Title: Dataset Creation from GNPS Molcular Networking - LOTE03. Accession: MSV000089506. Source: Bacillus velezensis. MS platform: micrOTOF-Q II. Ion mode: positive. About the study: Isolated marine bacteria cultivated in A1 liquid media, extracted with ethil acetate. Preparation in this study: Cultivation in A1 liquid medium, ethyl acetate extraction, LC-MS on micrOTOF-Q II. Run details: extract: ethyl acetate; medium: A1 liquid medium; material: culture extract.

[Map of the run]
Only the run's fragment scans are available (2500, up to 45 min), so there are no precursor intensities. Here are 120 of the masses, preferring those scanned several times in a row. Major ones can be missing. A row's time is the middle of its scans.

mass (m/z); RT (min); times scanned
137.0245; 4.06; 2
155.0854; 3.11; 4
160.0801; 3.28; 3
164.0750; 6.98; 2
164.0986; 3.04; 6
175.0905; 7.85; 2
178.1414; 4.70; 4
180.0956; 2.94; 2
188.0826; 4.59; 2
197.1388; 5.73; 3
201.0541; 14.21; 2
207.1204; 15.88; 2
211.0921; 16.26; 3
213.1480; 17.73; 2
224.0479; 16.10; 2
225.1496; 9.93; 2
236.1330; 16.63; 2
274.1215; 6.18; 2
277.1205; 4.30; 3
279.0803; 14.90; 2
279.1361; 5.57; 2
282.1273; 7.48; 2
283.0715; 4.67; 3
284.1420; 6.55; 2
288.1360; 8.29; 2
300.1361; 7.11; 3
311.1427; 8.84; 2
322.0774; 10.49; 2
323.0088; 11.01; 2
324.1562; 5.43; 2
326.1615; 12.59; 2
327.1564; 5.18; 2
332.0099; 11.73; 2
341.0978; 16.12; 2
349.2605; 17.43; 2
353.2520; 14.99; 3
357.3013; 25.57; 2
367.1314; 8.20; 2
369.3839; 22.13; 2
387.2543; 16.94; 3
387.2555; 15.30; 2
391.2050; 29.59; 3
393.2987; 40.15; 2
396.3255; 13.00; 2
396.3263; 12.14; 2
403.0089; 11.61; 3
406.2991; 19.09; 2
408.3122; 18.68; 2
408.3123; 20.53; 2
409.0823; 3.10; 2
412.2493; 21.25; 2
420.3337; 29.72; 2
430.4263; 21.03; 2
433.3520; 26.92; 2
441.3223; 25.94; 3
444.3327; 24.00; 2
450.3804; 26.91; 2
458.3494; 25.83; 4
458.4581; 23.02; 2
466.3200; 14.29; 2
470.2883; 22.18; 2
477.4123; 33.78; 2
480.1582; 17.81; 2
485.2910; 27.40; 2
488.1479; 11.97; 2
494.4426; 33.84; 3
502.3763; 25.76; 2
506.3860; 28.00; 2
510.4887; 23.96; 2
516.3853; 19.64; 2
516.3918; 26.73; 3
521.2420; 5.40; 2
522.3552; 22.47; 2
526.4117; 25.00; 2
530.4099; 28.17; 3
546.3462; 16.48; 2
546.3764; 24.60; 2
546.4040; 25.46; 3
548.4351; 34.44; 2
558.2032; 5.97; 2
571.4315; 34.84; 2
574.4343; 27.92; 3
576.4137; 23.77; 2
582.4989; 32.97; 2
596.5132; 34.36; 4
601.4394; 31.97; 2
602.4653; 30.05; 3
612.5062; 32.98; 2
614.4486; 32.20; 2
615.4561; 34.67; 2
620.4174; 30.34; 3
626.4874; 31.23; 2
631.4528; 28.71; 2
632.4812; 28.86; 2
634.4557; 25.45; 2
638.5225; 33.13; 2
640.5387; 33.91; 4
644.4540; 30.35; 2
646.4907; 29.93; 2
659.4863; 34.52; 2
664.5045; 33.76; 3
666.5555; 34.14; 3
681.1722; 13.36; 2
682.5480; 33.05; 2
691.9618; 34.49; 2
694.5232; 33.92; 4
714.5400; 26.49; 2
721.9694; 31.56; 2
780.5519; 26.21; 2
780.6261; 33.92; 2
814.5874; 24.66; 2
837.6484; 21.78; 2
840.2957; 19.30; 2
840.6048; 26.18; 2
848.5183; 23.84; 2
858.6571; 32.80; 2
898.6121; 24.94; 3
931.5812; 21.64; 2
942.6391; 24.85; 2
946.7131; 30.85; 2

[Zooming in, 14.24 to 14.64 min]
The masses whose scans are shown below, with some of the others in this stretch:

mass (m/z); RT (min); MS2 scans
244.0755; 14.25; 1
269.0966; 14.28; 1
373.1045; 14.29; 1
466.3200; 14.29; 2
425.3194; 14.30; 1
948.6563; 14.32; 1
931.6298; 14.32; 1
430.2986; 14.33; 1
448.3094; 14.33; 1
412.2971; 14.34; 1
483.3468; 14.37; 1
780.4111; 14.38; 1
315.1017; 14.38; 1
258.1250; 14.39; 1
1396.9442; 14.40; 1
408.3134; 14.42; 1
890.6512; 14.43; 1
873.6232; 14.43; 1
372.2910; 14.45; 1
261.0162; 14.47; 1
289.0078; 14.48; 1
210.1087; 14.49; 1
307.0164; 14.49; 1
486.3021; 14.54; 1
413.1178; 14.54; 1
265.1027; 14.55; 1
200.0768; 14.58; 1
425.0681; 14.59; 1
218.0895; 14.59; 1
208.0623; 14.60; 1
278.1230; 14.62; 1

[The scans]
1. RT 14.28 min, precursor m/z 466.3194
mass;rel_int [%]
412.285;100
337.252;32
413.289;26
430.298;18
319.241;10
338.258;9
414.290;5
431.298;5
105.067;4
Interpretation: [M+H]+ of C26H43NO6. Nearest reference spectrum glycocholic acid, C(CC(C)C1CCC2C3C(O)CC4CC(O)CCC4(C)C3CC(O)C12C)C(=O)NCC(=O)O; the fit is partial, so an isomer is as likely. Class: Lipids and lipid-like molecules / Steroids and steroid derivatives.
Peaks: m/z 319.241 C24H31+ | m/z 337.252 C24H33O+ | m/z 412.285 C26H38NO3+ (3 H2O lost) | m/z 430.298 C26H40NO4+ (2 H2O lost)

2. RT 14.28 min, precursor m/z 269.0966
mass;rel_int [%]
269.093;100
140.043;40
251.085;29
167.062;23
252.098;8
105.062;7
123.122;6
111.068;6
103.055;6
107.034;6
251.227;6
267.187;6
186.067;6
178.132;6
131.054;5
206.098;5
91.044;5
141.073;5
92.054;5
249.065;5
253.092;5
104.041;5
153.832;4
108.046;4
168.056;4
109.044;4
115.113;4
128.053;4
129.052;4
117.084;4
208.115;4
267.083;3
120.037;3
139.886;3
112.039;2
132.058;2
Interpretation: Precursor loses H2O to 251.085. Fragments with one fitting formula: 115.113 C7H15O+, 112.039 C5H6NO2+, 103.055 C8H7+. Formula: undetermined. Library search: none.

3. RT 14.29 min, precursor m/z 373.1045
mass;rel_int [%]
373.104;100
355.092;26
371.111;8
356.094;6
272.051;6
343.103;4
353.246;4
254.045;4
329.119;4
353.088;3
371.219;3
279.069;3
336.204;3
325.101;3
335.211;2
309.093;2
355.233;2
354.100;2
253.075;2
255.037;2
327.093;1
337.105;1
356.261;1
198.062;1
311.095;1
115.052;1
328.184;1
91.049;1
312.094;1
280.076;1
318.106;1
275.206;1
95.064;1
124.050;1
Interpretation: Precursor loses H2O to 355.092, CH4S to 325.101. Candidate ion formulas, none certain: C16H16F3N2O5+, score 0.16; C10H21N4O9S+, score 0.11. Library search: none.

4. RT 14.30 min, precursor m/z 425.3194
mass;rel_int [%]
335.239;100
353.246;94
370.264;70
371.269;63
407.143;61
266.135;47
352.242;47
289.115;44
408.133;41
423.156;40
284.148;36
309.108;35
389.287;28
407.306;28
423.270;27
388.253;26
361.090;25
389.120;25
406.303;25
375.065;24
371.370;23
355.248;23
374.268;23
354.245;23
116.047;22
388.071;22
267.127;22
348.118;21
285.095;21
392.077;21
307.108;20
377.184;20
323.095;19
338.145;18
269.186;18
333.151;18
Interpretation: Best ion formula, uncertain: C27H41N2O2+. Much of the strong signal is not assigned to this ion.

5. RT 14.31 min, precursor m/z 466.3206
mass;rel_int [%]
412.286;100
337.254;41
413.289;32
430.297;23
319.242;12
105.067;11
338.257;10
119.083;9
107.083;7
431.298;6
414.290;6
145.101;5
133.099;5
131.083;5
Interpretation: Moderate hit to glycocholic acid, CC(CCC(=O)NCC(=O)O)C1CCC2C3C(O)CC4CC(O)CCC4(C)C3CC(O)C12C; C26H43NO6 as [M+H]+. The formula is firmer than the structure.
Peaks: m/z 145.101 C11H13+ | m/z 319.242 C24H31+ | m/z 337.254 C24H33O+ | m/z 412.286 C26H38NO3+ (3 H2O lost) | m/z 430.297 C26H40NO4+ (2 H2O lost)

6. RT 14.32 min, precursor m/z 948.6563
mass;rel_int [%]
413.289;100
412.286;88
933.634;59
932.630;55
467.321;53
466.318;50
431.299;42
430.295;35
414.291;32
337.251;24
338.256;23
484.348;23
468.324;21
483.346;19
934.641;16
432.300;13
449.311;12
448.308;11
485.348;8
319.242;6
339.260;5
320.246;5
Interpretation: Elutes with scan 1, and the two masses fit one molecule, C26H43NO6, as [M+H]+ there and [2M+NH4]+ here. Likely glycocholic acid, CC(CCC(=O)NCC(=O)O)C1CCC2C3C(O)CC4CC(O)CCC4(C)C3CC(O)C12C (C26H43NO6, [2M+NH4]+). Likely class: Steroids and steroid derivatives. This ion alone may not settle the call.
Peaks: m/z 319.242 C24H31+ | m/z 338.256 C16H36NO6+ | m/z 412.286 C26H38NO3+ | m/z 431.299 C23H43O7+ | m/z 448.308 C26H42NO5+ | m/z 449.311 C23H45O8+ | m/z 466.318 C26H44NO6+ | m/z 467.321 C23H47O9+ | m/z 484.348 C23H50NO9+ | m/z 932.630 C52H88N2O12+• | m/z 933.634 C51H87N3O12+• | m/z 934.641 C51H88N3O12+ (CH2 lost)

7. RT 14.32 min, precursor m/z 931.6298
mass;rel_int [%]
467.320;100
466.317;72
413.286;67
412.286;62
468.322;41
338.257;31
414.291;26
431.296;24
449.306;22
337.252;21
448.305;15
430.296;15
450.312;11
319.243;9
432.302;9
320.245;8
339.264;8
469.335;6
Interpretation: Appears at about the same time as scan 6, and together they fit one molecule, C26H43NO6, as [2M+NH4]+ there and [2M+H]+ here. The ion is then C52H87N2O12+.
Peaks: m/z 319.243 C24H31+ | m/z 320.245 C16H34NO5+ | m/z 338.257 C19H34N2O3+• | m/z 339.264 C19H35N2O3+ | m/z 412.286 C26H38NO3+ | m/z 430.296 C26H40NO4+ | m/z 431.296 C30H39O2+ | m/z 448.305 C26H42NO5+ | m/z 449.306 C30H41O3+ | m/z 466.317 C26H44NO6+ | m/z 467.320 C23H47O9+

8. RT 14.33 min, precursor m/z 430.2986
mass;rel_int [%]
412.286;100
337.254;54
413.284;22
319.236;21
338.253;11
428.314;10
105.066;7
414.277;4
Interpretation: Appears at about the same time as scan 6, and together they fit one molecule, C26H43NO6, as [2M+NH4]+ there and [M+H-2H2O]+ here. So this ion is probably C26H40NO4+.
Peaks: m/z 337.254 C24H33O+ (C2H7NO3 lost) | m/z 412.286 C26H38NO3+ (H2O lost)

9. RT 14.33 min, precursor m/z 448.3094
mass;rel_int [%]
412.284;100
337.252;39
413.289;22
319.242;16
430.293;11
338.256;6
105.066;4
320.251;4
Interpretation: Comes out with scan 6, and together they fit one molecule, C26H43NO6, as [2M+NH4]+ there and [M+H-H2O]+ here. So this ion is probably C26H42NO5+.
Chance of each structure for C26H43NO6 [M+H-H2O]+: CC(CCC(=O)NCC(=O)O)C1CCC2C3CC(O)C4CC(O)CCC4(C)C3CC(O)C12C: 0.10 | glycocholic acid, CC(CCC(=O)NCC(=O)O)C1CCC2C3C(O)CC4CC(O)CCC4(C)C3CC(O)C12C: 0.08 | not listed: 0.82
Peaks: m/z 319.242 C24H31+ | m/z 337.252 C24H33O+ | m/z 412.284 C26H38NO3+ (2 H2O lost) | m/z 430.293 C26H40NO4+ (H2O lost)

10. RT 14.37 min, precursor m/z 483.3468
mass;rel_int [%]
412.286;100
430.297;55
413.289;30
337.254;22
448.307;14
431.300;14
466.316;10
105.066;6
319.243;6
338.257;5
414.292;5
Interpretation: Elutes with scan 6, and together they fit one molecule, C26H43NO6, as [2M+NH4]+ there and [M+NH4]+ here. That would make the ion C26H47N2O6+.
Peaks: m/z 105.066 C3H9N2O2+ | m/z 319.243 C24H31+ | m/z 337.254 C24H33O+ | m/z 412.286 C26H38NO3+ | m/z 430.297 C26H40NO4+ (2 H2O + NH3 lost) | m/z 448.307 C26H42NO5+ (H2O + NH3 lost) | m/z 466.316 C26H44NO6+ (NH3 lost)

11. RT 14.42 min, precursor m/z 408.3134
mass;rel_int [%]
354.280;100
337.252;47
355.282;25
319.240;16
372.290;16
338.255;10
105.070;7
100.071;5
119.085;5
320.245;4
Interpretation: Likely formula C24H41NO4 ([M+H]+, ion C24H42NO4+). Likely class: Steroids and steroid derivatives.
Chance of each structure for C24H41NO4 [M+H]+: CC(CCC(N)=O)C1CCC2C3C(O)CC4CC(O)CCC4(C)C3CC(O)C12C: 0.17 | CC(CCC(N)=O)C1CCC2C3C(O)C(O)C4CC(O)CCC4(C)C3CCC12C (in silico): 0.03 | not listed: 0.80
Peaks: m/z 105.070 C8H9+ | m/z 119.085 C9H11+ | m/z 319.240 C24H31+ | m/z 337.252 C24H33O+ | m/z 354.280 C24H36NO+ (3 H2O lost) | m/z 372.290 C24H38NO2+ (2 H2O lost)

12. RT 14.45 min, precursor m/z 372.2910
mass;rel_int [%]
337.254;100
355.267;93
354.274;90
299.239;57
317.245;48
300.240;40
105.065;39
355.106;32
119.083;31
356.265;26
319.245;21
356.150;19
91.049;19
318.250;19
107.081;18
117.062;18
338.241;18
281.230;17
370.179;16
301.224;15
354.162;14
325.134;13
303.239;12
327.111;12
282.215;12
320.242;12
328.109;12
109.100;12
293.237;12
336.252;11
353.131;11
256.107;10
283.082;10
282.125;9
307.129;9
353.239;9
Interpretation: Ion formula C24H38NO2+; adduct and structure open. Much of the strong signal is not assigned to this ion.

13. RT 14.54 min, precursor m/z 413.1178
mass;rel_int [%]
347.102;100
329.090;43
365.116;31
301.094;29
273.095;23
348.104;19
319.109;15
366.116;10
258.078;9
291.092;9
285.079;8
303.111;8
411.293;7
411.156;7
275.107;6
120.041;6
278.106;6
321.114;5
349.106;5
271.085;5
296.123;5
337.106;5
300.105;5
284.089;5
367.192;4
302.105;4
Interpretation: Candidate ion formulas, none certain: C21H21N2O5S+, score 0.24. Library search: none.

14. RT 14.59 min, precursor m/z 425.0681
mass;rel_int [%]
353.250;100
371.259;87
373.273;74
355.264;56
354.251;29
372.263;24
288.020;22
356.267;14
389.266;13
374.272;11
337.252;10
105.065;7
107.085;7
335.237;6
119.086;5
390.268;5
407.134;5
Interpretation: Fragments with one fitting formula: 119.086 C9H11+, 107.085 C8H11+, 105.065 C3H9N2O2+. Formula: undetermined. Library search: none.

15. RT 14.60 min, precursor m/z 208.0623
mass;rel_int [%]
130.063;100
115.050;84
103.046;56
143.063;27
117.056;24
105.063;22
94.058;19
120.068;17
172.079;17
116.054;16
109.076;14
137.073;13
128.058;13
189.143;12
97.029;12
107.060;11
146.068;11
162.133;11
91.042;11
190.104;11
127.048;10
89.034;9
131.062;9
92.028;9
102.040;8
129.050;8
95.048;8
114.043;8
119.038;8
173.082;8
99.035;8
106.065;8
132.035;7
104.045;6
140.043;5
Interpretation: Formula: undetermined. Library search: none.

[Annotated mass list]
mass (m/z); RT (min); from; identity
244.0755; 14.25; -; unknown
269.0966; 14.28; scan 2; unknown
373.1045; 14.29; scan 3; unknown
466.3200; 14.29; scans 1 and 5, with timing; probably [M+H]+ of the molecule that gives 948.6563 (likely glycocholic acid)
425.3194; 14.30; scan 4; tentatively C27H41N2O2+ (the spectrum may be mixed)
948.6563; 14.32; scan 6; likely glycocholic acid, C26H43NO6 [2M+NH4]+
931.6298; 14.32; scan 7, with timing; probably [2M+H]+ of the molecule that gives 948.6563 (likely glycocholic acid)
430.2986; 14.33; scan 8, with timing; probably [M+H-2H2O]+ of the molecule that gives 948.6563 (likely glycocholic acid)
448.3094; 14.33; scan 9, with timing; probably [M+H-H2O]+ of the molecule that gives 948.6563 (likely glycocholic acid)
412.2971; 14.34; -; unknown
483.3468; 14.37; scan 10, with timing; probably [M+NH4]+ of the molecule that gives 948.6563 (likely glycocholic acid)
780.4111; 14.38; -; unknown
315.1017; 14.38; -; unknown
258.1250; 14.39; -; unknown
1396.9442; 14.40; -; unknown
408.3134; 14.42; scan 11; probably C24H41NO4 [M+H]+
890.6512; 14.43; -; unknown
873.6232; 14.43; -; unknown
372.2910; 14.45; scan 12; probably C24H38NO2+ (the spectrum may be mixed)
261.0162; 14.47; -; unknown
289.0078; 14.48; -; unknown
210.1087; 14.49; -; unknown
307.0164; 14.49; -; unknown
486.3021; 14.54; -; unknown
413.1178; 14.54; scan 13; unknown
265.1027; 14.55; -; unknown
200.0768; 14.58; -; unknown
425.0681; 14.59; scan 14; unknown
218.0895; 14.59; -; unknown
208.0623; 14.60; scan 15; unknown
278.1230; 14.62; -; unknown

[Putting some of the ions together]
- At 14.32 min, 6 masses probably come from one molecule, likely glycocholic acid (C26H43NO6): 948.6563 [2M+NH4]+, 466.3200 [M+H]+, 483.3468 [M+NH4]+, 448.3094 [M+H-H2O]+, 430.2986 [M+H-2H2O]+ and 931.6298 [2M+H]+.